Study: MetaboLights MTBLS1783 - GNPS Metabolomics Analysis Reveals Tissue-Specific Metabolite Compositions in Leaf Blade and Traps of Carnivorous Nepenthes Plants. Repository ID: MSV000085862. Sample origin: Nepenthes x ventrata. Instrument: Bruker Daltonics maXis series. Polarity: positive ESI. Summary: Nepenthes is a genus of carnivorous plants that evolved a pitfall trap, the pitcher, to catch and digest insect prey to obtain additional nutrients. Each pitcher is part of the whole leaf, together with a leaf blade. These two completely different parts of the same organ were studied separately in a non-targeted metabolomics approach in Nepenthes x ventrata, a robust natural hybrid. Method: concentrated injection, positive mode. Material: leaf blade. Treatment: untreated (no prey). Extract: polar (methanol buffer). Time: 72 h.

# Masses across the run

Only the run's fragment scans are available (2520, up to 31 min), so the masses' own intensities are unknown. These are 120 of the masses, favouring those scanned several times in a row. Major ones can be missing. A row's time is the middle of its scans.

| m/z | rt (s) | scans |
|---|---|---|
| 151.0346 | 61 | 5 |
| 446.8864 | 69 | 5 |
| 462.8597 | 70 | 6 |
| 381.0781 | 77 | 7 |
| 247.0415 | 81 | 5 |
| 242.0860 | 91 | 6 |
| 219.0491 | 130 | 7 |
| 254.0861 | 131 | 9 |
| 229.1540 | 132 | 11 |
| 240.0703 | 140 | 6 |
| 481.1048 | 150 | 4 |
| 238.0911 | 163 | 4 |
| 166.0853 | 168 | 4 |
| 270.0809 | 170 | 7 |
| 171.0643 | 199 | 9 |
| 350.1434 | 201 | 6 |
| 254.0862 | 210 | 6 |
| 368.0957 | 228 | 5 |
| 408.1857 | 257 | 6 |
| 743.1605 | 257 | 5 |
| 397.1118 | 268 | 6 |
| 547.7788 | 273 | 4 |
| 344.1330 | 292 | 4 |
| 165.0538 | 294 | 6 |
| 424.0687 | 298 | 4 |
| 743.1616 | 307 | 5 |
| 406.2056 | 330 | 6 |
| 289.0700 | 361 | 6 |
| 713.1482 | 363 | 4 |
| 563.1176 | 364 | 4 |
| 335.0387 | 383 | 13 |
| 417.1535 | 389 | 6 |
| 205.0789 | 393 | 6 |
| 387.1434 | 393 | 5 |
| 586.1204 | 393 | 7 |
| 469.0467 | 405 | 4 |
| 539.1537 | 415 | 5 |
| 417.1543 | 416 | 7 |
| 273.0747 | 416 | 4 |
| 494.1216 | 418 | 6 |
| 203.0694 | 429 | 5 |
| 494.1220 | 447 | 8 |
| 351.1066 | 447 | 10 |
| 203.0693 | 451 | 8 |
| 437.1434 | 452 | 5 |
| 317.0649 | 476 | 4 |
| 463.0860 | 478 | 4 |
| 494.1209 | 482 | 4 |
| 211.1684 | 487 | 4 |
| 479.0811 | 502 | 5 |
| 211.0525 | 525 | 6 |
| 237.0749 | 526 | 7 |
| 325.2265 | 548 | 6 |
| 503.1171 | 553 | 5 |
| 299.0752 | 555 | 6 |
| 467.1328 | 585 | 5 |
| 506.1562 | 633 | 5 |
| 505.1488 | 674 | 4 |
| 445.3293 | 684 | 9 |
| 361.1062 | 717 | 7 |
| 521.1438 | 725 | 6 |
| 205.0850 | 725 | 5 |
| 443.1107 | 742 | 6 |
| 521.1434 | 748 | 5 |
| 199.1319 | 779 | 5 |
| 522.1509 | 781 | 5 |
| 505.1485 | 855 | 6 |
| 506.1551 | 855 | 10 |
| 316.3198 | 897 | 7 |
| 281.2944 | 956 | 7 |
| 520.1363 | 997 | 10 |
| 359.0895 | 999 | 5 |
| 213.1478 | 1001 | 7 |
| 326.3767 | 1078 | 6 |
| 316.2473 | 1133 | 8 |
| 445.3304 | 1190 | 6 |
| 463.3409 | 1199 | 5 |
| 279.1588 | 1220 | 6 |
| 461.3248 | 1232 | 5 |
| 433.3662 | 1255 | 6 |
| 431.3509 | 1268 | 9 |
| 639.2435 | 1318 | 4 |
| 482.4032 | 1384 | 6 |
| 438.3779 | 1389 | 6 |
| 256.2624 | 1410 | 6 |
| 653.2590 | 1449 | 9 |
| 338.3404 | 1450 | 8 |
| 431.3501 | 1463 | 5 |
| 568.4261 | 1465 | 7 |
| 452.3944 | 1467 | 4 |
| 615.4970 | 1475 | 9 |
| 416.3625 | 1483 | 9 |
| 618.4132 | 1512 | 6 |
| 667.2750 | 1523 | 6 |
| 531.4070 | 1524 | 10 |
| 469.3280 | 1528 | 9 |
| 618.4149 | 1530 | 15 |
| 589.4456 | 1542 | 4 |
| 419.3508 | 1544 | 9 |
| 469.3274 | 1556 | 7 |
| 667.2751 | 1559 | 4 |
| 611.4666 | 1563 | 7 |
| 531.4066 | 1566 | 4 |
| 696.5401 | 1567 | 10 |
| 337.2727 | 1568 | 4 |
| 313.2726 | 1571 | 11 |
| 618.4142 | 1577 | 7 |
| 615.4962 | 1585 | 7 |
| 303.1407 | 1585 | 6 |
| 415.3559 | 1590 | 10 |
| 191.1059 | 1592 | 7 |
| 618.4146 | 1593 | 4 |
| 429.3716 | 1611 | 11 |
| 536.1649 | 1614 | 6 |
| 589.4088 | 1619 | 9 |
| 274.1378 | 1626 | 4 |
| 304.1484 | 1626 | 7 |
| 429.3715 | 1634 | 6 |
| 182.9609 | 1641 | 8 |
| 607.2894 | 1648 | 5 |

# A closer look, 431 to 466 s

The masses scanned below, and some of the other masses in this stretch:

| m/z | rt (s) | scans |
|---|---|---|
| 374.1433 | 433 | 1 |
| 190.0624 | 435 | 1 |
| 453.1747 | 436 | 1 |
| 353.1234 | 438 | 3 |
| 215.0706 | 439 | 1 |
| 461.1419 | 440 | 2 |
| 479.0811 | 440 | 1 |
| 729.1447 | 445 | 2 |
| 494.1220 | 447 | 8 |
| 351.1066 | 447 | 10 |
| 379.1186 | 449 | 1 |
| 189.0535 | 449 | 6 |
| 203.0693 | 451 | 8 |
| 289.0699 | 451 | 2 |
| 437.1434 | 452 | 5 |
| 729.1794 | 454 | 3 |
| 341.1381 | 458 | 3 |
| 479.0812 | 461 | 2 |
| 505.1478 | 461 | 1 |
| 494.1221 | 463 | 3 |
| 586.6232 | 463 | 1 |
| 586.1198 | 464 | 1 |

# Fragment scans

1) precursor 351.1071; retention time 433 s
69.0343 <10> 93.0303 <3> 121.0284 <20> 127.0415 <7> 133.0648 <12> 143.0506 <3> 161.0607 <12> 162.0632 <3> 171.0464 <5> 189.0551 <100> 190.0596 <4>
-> C17H19O8+; most likely C17H18O8 as [M+H]+. No structure assigned.
Fragment ions: 189.0551: C11H9O3+; 133.0648: C9H9O+; 121.0284: C7H5O2+; 69.0343: C4H5O+

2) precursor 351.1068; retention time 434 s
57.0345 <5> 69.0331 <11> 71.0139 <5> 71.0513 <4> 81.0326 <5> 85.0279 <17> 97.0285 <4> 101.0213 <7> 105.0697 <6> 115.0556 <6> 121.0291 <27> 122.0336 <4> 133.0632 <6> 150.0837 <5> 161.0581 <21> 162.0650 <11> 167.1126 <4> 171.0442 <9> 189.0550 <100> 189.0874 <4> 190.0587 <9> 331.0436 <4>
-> C17H19O8+; most likely C17H18O8 as [M+H]+. No structure assigned.
Fragment ions: 189.0550: C11H9O3+; 171.0442: C11H7O2+; 161.0581: C10H9O2+; 133.0632: C9H9O+; 121.0291: C7H5O2+; 105.0697: C8H9+; 97.0285: C5H5O2+; 85.0279: C4H5O2+; 81.0326: C5H5O+; 69.0331: C4H5O+; 57.0345: C3H5O+

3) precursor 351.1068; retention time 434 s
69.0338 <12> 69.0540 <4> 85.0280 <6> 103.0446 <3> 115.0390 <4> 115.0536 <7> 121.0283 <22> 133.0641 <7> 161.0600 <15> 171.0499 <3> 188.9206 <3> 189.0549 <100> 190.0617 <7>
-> C17H19O8+; most likely C17H18O8 as [M+H]+. No structure assigned.
Fragment ions: 189.0549: C11H9O3+; 161.0600: C10H9O2+; 133.0641: C9H9O+; 121.0283: C7H5O2+; 115.0536: C9H7+; 85.0280: C4H5O2+; 69.0338: C4H5O+

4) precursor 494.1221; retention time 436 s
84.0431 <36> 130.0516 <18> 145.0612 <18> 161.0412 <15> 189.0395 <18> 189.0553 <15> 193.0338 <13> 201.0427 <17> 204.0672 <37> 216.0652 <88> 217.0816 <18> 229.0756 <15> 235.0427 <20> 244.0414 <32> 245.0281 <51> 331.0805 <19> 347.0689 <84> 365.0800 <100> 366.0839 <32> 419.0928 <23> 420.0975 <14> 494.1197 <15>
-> Best ion formula, uncertain: C21H24N3O9S+.
Candidates for C21H23N3O9S [M+H]+, with the chance of each: CC1=C(SCC(NC(=O)CCC(N)C(=O)O)C(=O)NCC(=O)O)C(=O)c2c(O)cccc2C1=O, p=12%; something else, p=88%
Fragment ions: 494.1197: precursor; 420.0975: C19H20N2O7S+•; 419.0928: C19H19N2O7S+ (C2H5NO2 lost); 365.0800: C16H17N2O6S+; 347.0689: C16H15N2O5S+; 245.0281: C9H9O8+; 229.0756: C16H9N2+; 217.0816: C8H13N2O5+; 204.0672: C8H14NO3S+; 193.0338: C6H9O7+; 189.0553: C11H9O3+; 189.0395: C7H9O6+; 161.0412: C10H9S+; 145.0612: C5H9N2O3+; 130.0516: C8H6N2+•; 84.0431: C4H6NO+

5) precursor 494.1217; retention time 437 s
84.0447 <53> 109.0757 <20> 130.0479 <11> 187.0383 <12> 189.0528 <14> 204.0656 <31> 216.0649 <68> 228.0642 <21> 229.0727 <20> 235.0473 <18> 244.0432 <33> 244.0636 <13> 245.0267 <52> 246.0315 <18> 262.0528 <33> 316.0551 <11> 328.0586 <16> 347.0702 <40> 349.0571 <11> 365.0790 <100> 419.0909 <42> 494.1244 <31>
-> Best ion formula, uncertain: C21H24N3O9S+.
Candidates for C21H23N3O9S [M+H]+, with the chance of each: CC1=C(SCC(NC(=O)CCC(N)C(=O)O)C(=O)NCC(=O)O)C(=O)c2c(O)cccc2C1=O, p=12%; something else, p=88%
Fragment ions: 494.1244: precursor; 419.0909: C19H19N2O7S+ (C2H5NO2 lost); 365.0790: C16H17N2O6S+; 347.0702: C16H15N2O5S+; 262.0528: C13H12NO3S+; 244.0636: C10H14NO4S+; 235.0473: C11H9NO5+•; 229.0727: C7H17O6S+; 204.0656: C11H10NO3+; 109.0757: C6H9N2+; 84.0447: C4H6NO+

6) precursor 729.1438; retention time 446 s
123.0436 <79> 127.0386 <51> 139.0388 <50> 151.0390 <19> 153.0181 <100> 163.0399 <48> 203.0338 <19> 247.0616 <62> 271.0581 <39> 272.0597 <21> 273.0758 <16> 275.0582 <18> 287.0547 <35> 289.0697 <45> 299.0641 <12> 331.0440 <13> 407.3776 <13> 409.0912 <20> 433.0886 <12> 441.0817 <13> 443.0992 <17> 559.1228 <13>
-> C37H29O16+; most likely C37H28O16 as [M+H]+. No structure assigned.
Fragment ions: 559.1228: C30H23O11+; 441.0817: C22H17O10+; 433.0886: C24H17O8+; 409.0912: C22H17O8+; 331.0440: C16H11O8+; 289.0697: C15H13O6+; 287.0547: C15H11O6+; 273.0758: C15H13O5+; 271.0581: C15H11O5+; 203.0338: C11H7O4+; 153.0181: C7H5O4+; 151.0390: C8H7O3+; 139.0388: C7H7O3+; 127.0386: C6H7O3+; 123.0436: C7H7O2+

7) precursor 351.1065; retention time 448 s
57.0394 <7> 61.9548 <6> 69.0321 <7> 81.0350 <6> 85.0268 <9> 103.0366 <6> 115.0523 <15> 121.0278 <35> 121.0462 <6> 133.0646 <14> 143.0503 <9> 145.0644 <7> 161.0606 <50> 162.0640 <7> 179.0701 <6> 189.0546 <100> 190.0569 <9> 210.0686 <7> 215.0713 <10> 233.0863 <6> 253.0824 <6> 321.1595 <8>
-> Best ion formula, uncertain: C17H19O8+. This scan alone may not settle the call.
Fragment ions: 215.0713: C13H11O3+; 189.0546: C11H9O3+; 179.0701: C10H11O3+; 145.0644: C10H9O+; 133.0646: C9H9O+; 121.0278: C7H5O2+; 69.0321: C4H5O+

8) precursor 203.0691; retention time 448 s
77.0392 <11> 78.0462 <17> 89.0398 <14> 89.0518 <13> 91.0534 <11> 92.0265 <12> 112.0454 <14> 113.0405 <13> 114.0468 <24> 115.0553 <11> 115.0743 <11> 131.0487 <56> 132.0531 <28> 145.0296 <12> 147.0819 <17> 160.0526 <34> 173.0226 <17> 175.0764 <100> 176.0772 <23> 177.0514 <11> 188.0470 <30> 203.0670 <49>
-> The ion is C12H11O3+. This scan alone may not settle the call.

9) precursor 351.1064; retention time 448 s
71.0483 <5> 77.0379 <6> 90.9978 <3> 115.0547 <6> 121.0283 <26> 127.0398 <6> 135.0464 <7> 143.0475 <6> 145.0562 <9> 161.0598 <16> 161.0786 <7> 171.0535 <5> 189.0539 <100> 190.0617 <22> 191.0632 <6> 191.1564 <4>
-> C17H19O8+; most likely C17H18O8 as [M+H]+. No structure assigned.
Fragment ions: 190.0617: C11H10O3+•; 189.0539: C11H9O3+; 161.0598: C10H9O2+; 143.0475: C10H7O+; 127.0398: C6H7O3+; 121.0283: C7H5O2+; 115.0547: C9H7+; 77.0379: C6H5+; 71.0483: C4H7O+

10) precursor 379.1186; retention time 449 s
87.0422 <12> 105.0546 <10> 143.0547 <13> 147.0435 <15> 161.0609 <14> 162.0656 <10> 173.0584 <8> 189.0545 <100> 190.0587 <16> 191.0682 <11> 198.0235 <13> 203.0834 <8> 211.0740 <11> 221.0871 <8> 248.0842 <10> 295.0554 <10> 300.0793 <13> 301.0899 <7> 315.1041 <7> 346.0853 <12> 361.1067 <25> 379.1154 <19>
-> Best ion formula, uncertain: C22H19O6+. This scan alone may not settle the call.
Fragment ions: 379.1154: precursor; 361.1067: C22H17O5+ (H2O lost); 346.0853: C21H14O5+•; 300.0793: C20H12O3+•; 211.0740: C14H11O2+; 203.0834: C16H11+; 189.0545: C11H9O3+; 173.0584: C11H9O2+; 147.0435: C9H7O2+; 105.0546: C4H9O3+

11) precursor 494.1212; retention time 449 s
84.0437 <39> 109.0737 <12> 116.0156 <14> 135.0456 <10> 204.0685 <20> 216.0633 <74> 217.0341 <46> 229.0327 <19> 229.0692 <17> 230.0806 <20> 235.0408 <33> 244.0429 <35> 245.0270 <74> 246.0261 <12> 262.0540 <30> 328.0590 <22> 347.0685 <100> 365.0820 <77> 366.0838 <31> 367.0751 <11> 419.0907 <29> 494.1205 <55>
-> Best ion formula, uncertain: C21H24N3O9S+.
Candidates for C21H23N3O9S [M+H]+, with the chance of each: CC1=C(SCC(NC(=O)CCC(N)C(=O)O)C(=O)NCC(=O)O)C(=O)c2c(O)cccc2C1=O, p=12%; something else, p=88%
Fragment ions: 494.1205: precursor; 419.0907: C19H19N2O7S+ (C2H5NO2 lost); 347.0685: C16H15N2O5S+; 246.0261: C5H12NO8S+; 235.0408: C12H11O3S+; 217.0341: C8H9O7+; 204.0685: C8H14NO3S+; 116.0156: C4H6NOS+; 84.0437: C4H6NO+

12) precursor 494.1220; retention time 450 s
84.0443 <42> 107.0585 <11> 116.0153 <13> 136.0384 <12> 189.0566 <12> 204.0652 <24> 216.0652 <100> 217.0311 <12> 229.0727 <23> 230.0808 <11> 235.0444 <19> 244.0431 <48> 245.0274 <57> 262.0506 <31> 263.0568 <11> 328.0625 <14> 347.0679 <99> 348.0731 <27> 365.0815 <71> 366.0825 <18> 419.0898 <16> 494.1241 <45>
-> C21H24N3O9S+; most likely C21H23N3O9S as [M+H]+. No structure assigned. Likely class: Carboxylic acids and derivatives.
Candidates for C21H23N3O9S [M+H]+, with the chance of each: CC1=C(SCC(NC(=O)CCC(N)C(=O)O)C(=O)NCC(=O)O)C(=O)c2c(O)cccc2C1=O, p=50%; something else, p=50%
Fragment ions: 494.1241: precursor; 419.0898: C19H19N2O7S+ (C2H5NO2 lost); 328.0625: C17H14NO4S+; 235.0444: C8H11O8+; 229.0727: C7H17O6S+; 204.0652: C11H10NO3+; 189.0566: C8H13O3S+; 136.0384: C7H6NO2+; 116.0153: C4H6NOS+; 84.0443: C4H6NO+

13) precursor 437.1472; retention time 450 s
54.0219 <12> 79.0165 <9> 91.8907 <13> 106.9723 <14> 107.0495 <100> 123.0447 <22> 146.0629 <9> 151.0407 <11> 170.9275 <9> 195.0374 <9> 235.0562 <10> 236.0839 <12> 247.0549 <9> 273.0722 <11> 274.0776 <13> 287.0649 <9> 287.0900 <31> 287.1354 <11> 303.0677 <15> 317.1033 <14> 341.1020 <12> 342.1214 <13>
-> By mass alone: 123.0447 C7H7O2+, 107.0495 C7H7O+. Candidate ion formulas, none certain: C19H25N4O6S+, score 0.14. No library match.

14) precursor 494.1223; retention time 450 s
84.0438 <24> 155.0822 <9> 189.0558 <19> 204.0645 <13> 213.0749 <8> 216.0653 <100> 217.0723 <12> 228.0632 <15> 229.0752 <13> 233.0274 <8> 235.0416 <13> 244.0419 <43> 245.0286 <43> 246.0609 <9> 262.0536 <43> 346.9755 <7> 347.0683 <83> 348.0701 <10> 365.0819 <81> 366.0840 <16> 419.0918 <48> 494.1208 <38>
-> C21H24N3O9S+; most likely C21H23N3O9S as [M+H]+. No structure assigned. Likely class: Carboxylic acids and derivatives.
Candidates for C21H23N3O9S [M+H]+, with the chance of each: CC1=C(SCC(NC(=O)CCC(N)C(=O)O)C(=O)NCC(=O)O)C(=O)c2c(O)cccc2C1=O, p=50%; something else, p=50%
Fragment ions: 494.1208: precursor; 419.0918: C19H19N2O7S+ (C2H5NO2 lost); 347.0683: C16H15N2O5S+; 246.0609: C9H12NO7+; 245.0286: C9H9O8+; 235.0416: C12H11O3S+; 217.0723: C12H11NO3+•; 213.0749: C10H13O5+; 204.0645: C11H10NO3+; 155.0822: C7H11N2O2+; 84.0438: C4H6NO+

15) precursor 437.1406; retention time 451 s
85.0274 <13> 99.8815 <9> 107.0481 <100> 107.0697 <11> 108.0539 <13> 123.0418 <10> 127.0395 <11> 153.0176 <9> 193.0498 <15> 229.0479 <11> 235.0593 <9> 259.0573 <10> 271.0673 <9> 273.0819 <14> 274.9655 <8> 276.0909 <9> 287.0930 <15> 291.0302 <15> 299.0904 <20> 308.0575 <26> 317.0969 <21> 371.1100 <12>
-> [M+H]+ of C21H24O10; a weak lead is Nothofagin, O=C(CCc1ccc(O)cc1)c1c(O)cc(O)c(C2OC(CO)C(O)C(O)C2O)c1O or something close to it.
Fragment ions: 371.1100: C20H19O7+; 299.0904: C17H15O5+; 273.0819: C8H17O10+; 271.0673: C8H15O10+; 259.0573: C14H11O5+; 235.0593: C12H11O5+; 229.0479: C13H9O4+; 193.0498: C10H9O4+; 153.0176: C7H5O4+; 127.0395: C6H7O3+; 107.0697: C4H11O3+; 107.0481: C7H7O+; 85.0274: C4H5O2+

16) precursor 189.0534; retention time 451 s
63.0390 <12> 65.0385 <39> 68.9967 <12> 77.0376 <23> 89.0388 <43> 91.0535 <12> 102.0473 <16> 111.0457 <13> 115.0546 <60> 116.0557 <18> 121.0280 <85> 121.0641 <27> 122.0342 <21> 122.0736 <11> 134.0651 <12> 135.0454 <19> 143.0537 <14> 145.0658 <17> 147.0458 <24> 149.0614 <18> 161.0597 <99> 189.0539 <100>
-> [M+H]+ of C11H8O3; a weak lead is Plumbagin, CC1=CC(=O)c2c(O)cccc2C1=O or something close to it.
Candidates for C11H8O3 [M+H]+, with the chance of each: Plumbagin, CC1=CC(=O)c2c(O)cccc2C1=O, p=31%; Isoplumbagin, CC1=CC(=O)c2cccc(O)c2C1=O, p=7%; something else, p=62%
Fragment ions: 189.0539: precursor; 161.0597: C10H9O2+ (CO lost); 121.0280: C7H5O2+ (C4H4O lost); 115.0546: C9H7+ (C2H2O3 lost); 102.0473: C8H6+•; 91.0535: C7H7+ (C4H2O3 lost); 89.0388: C7H5+; 77.0376: C6H5+; 68.9967: C3HO2+; 65.0385: C5H5+

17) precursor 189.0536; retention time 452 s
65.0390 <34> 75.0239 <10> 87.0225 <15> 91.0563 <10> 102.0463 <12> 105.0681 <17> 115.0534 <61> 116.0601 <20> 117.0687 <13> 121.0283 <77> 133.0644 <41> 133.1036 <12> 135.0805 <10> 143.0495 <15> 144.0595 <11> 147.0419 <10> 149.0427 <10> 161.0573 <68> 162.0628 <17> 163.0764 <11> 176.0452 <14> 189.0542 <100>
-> [M+H]+ of C11H8O3; a weak lead is Plumbagin, CC1=CC(=O)c2c(O)cccc2C1=O or something close to it.
Candidates for C11H8O3 [M+H]+, with the chance of each: Plumbagin, CC1=CC(=O)c2c(O)cccc2C1=O, p=32%; Isoplumbagin, CC1=CC(=O)c2cccc(O)c2C1=O, p=7%; something else, p=61%
Fragment ions: 189.0542: precursor; 176.0452: C10H8O3+•; 143.0495: C10H7O+ (CH2O2 lost); 133.0644: C9H9O+ (C2O2 lost); 121.0283: C7H5O2+ (C4H4O lost); 117.0687: C9H9+ (C2O3 lost); 115.0534: C9H7+ (C2H2O3 lost); 102.0463: C8H6+•; 65.0390: C5H5+

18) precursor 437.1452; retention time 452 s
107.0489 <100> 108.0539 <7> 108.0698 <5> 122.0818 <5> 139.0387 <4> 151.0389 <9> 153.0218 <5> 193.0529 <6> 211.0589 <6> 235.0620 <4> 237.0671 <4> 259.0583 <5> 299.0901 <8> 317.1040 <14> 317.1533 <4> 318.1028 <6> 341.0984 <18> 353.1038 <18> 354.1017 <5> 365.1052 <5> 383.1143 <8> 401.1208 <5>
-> [M+H]+ of C21H24O10; probably Nothofagin, O=C(CCc1ccc(O)cc1)c1c(O)cc(O)c(C2OC(CO)C(O)C(O)C2O)c1O or a near isomer. This scan alone may not settle the call.
Candidates for C21H24O10 [M+H]+, with the chance of each: Phloridzin, O=C(CCc1ccc(O)cc1)c1c(O)cc(O)cc1OC1OC(CO)C(O)C(O)C1O, p=9%; Nothofagin, O=C(CCc1ccc(O)cc1)c1c(O)cc(O)c(C2OC(CO)C(O)C(O)C2O)c1O, p=9%; O=C(CCc1ccc(O)cc1)c1c(O)cc(O)cc1OC1OC(O)C(O)C(CO)C1O, p=6%; O=C(CCc1ccc(OC2OC(CO)C(O)C(O)C2O)cc1)c1c(O)cc(O)cc1O, p=3%; something else, p=73%
Fragment ions: 401.1208: C21H21O8+ (2 H2O lost); 383.1143: C21H19O7+ (3 H2O lost); 341.0984: C19H17O6+; 299.0901: C17H15O5+; 259.0583: C14H11O5+; 211.0589: C10H11O5+; 151.0389: C8H7O3+; 107.0489: C7H7O+

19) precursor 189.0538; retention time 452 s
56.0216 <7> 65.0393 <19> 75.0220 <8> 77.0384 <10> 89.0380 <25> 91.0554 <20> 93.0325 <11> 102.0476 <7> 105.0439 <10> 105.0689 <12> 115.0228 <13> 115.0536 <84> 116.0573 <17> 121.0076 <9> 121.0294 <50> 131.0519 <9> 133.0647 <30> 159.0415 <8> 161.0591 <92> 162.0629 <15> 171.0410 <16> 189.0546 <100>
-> [M+H]+ of C11H8O3; probably Plumbagin, CC1=CC(=O)c2c(O)cccc2C1=O or a near isomer. Likely class: Naphthalenes.
Candidates for C11H8O3 [M+H]+, with the chance of each: Plumbagin, CC1=CC(=O)c2c(O)cccc2C1=O, p=28%; Isoplumbagin, CC1=CC(=O)c2cccc(O)c2C1=O, p=7%; something else, p=65%
Fragment ions: 189.0546: precursor; 161.0591: C10H9O2+ (CO lost); 133.0647: C9H9O+ (C2O2 lost); 115.0536: C9H7+ (C2H2O3 lost); 105.0689: C8H9+ (C3O3 lost); 93.0325: C6H5O+ (C5H4O2 lost); 89.0380: C7H5+; 77.0384: C6H5+; 65.0393: C5H5+

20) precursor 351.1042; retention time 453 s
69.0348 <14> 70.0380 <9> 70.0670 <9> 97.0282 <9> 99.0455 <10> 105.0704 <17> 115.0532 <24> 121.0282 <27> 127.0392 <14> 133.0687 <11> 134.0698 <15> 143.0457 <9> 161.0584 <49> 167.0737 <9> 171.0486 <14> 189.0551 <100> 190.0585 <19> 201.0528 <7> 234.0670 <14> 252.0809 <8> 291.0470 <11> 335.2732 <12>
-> C17H19O8+; most likely C17H18O8 as [M+H]+. No structure assigned.
Fragment ions: 291.0470: C14H11O7+ (C3H8O lost); 234.0670: C16H10O2+•; 201.0528: C12H9O3+; 189.0551: C11H9O3+; 171.0486: C4H11O7+; 161.0584: C10H9O2+; 127.0392: C6H7O3+; 121.0282: C7H5O2+; 115.0532: C9H7+; 105.0704: C8H9+; 97.0282: C5H5O2+

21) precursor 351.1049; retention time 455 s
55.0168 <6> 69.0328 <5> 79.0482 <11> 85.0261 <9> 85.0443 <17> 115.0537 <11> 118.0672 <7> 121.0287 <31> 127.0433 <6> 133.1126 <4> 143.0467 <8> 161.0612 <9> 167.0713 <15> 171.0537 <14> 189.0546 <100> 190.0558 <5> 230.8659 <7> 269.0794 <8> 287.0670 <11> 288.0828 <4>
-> C17H19O8+; most likely C17H18O8 as [M+H]+. No structure assigned. This scan alone may not settle the call.
Fragment ions: 269.0794: C16H13O4+; 189.0546: C11H9O3+; 121.0287: C7H5O2+; 115.0537: C9H7+; 69.0328: C4H5O+; 55.0168: C3H3O+

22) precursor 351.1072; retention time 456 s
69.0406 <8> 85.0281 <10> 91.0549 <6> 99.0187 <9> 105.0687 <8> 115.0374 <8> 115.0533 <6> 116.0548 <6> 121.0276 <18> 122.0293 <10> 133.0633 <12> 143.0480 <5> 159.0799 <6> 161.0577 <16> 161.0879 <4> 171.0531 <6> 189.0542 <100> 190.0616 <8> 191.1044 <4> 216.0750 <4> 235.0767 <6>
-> C17H19O8+; most likely C17H18O8 as [M+H]+. No structure assigned.
Fragment ions: 189.0542: C11H9O3+; 159.0799: C11H11O+; 143.0480: C10H7O+; 133.0633: C9H9O+; 121.0276: C7H5O2+; 115.0533: C9H7+; 105.0687: C8H9+; 91.0549: C7H7+; 85.0281: C4H5O2+

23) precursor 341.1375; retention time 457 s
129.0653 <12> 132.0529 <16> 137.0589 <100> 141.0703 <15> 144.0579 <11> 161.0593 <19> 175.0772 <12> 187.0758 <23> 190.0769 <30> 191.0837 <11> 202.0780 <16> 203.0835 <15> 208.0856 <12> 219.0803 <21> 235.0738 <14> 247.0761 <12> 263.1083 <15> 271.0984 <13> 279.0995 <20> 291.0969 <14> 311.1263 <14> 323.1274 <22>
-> [M+H-H2O]+ of C20H22O6; probably pinoresinol, COc1cc(C2OCC3C(c4ccc(O)c(OC)c4)OCC23)ccc1O or a near isomer.
Candidates for C20H22O6 [M+H-H2O]+, with the chance of each: pinoresinol, COc1cc(C2OCC3C(c4ccc(O)c(OC)c4)OCC23)ccc1O, p=44%; COc1ccc(C2OCC3C(c4ccc(O)c(OC)c4)OCC23)cc1O, p=5%; Dehydrodiconiferyl alcohol, COc1cc(C2Oc3c(OC)cc(C=CCO)cc3C2CO)ccc1O, p=4%; something else, p=47%
Fragment ions: 323.1274: C20H19O4+ (H2O lost); 311.1263: C19H19O4+ (CH2O lost); 279.0995: C18H15O3+ (C2H6O2 lost); 247.0761: C17H11O2+; 235.0738: C16H11O2+; 219.0803: C16H11O+; 203.0835: C16H11+; 202.0780: C16H10+•; 191.0837: C15H11+; 190.0769: C15H10+•; 187.0758: C12H11O2+; 161.0593: C10H9O2+; 141.0703: C11H9+; 137.0589: C8H9O2+

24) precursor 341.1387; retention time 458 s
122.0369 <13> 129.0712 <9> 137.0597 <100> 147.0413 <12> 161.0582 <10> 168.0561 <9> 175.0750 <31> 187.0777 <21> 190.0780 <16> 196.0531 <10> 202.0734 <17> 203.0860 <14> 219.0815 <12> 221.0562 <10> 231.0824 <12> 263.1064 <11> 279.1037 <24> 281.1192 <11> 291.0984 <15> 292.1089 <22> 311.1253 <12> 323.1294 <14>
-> C20H21O5+; most likely C20H20O5 as [M+H]+. No structure assigned.
Fragment ions: 323.1294: C20H19O4+ (H2O lost); 311.1253: C19H19O4+ (CH2O lost); 292.1089: C19H16O3+•; 263.1064: C18H15O2+ (C2H6O3 lost); 219.0815: C16H11O+; 203.0860: C16H11+; 190.0780: C15H10+•; 175.0750: C11H11O2+; 161.0582: C10H9O2+; 137.0597: C8H9O2+; 122.0369: C7H6O2+•

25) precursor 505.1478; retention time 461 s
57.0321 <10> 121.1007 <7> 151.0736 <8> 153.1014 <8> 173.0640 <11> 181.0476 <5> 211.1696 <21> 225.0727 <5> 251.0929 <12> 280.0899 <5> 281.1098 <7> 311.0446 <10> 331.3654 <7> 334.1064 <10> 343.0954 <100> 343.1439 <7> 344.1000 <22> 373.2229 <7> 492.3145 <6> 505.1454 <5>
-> Mass differences fit C6H10O5 to 343.0954. By mass alone: 121.1007 C9H13+, 57.0321 C3H5O+. Candidate ion formulas, none certain: C25H27N2NaO6P+, score 0.17. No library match.

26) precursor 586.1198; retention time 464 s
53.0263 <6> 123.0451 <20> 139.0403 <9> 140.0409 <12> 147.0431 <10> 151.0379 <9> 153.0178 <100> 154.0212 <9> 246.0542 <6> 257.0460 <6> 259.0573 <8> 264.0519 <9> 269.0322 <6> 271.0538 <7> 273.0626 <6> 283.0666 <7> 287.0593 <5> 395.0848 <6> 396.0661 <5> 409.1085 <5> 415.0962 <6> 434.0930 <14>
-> Best ion formula, uncertain: C24H28NO14S+. This scan alone may not settle the call.
Fragment ions: 283.0666: C9H15O10+; 273.0626: C8H17O8S+; 269.0322: C8H13O8S+; 264.0519: C9H14NO6S+; 259.0573: C18H11S+; 257.0460: C11H13O5S+; 153.0178: C7H5O4+; 151.0379: C8H7O3+; 147.0431: C9H7O2+

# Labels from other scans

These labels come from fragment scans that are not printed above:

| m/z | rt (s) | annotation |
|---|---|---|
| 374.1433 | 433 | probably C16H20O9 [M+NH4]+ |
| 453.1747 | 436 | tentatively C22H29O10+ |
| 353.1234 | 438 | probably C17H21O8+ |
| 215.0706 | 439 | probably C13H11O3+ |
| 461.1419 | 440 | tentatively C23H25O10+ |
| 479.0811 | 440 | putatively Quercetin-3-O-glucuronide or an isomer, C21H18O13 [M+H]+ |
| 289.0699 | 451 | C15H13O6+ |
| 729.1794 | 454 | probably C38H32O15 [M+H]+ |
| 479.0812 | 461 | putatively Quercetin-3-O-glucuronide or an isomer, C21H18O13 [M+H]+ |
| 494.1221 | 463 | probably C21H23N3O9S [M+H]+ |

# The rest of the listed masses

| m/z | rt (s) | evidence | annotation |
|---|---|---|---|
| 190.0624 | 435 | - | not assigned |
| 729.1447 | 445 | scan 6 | probably C37H28O16 [M+H]+ |
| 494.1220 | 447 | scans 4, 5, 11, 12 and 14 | probably C21H23N3O9S [M+H]+ |
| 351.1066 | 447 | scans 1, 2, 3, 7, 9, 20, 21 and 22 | probably C17H18O8 [M+H]+ |
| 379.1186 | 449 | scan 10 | tentatively C22H19O6+ |
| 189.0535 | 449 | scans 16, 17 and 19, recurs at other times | likely Plumbagin or an isomer, C11H8O3 [M+H]+ (perhaps background, or a peak's tail) |
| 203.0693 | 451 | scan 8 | probably C12H11O3+ |
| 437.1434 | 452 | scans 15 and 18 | likely Nothofagin or an isomer, C21H24O10 [M+H]+ |
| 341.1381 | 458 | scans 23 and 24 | likely pinoresinol or an isomer, C20H22O6 [M+H-H2O]+ |
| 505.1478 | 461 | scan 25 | not assigned |
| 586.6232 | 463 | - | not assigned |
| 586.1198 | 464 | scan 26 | tentatively C24H28NO14S+ |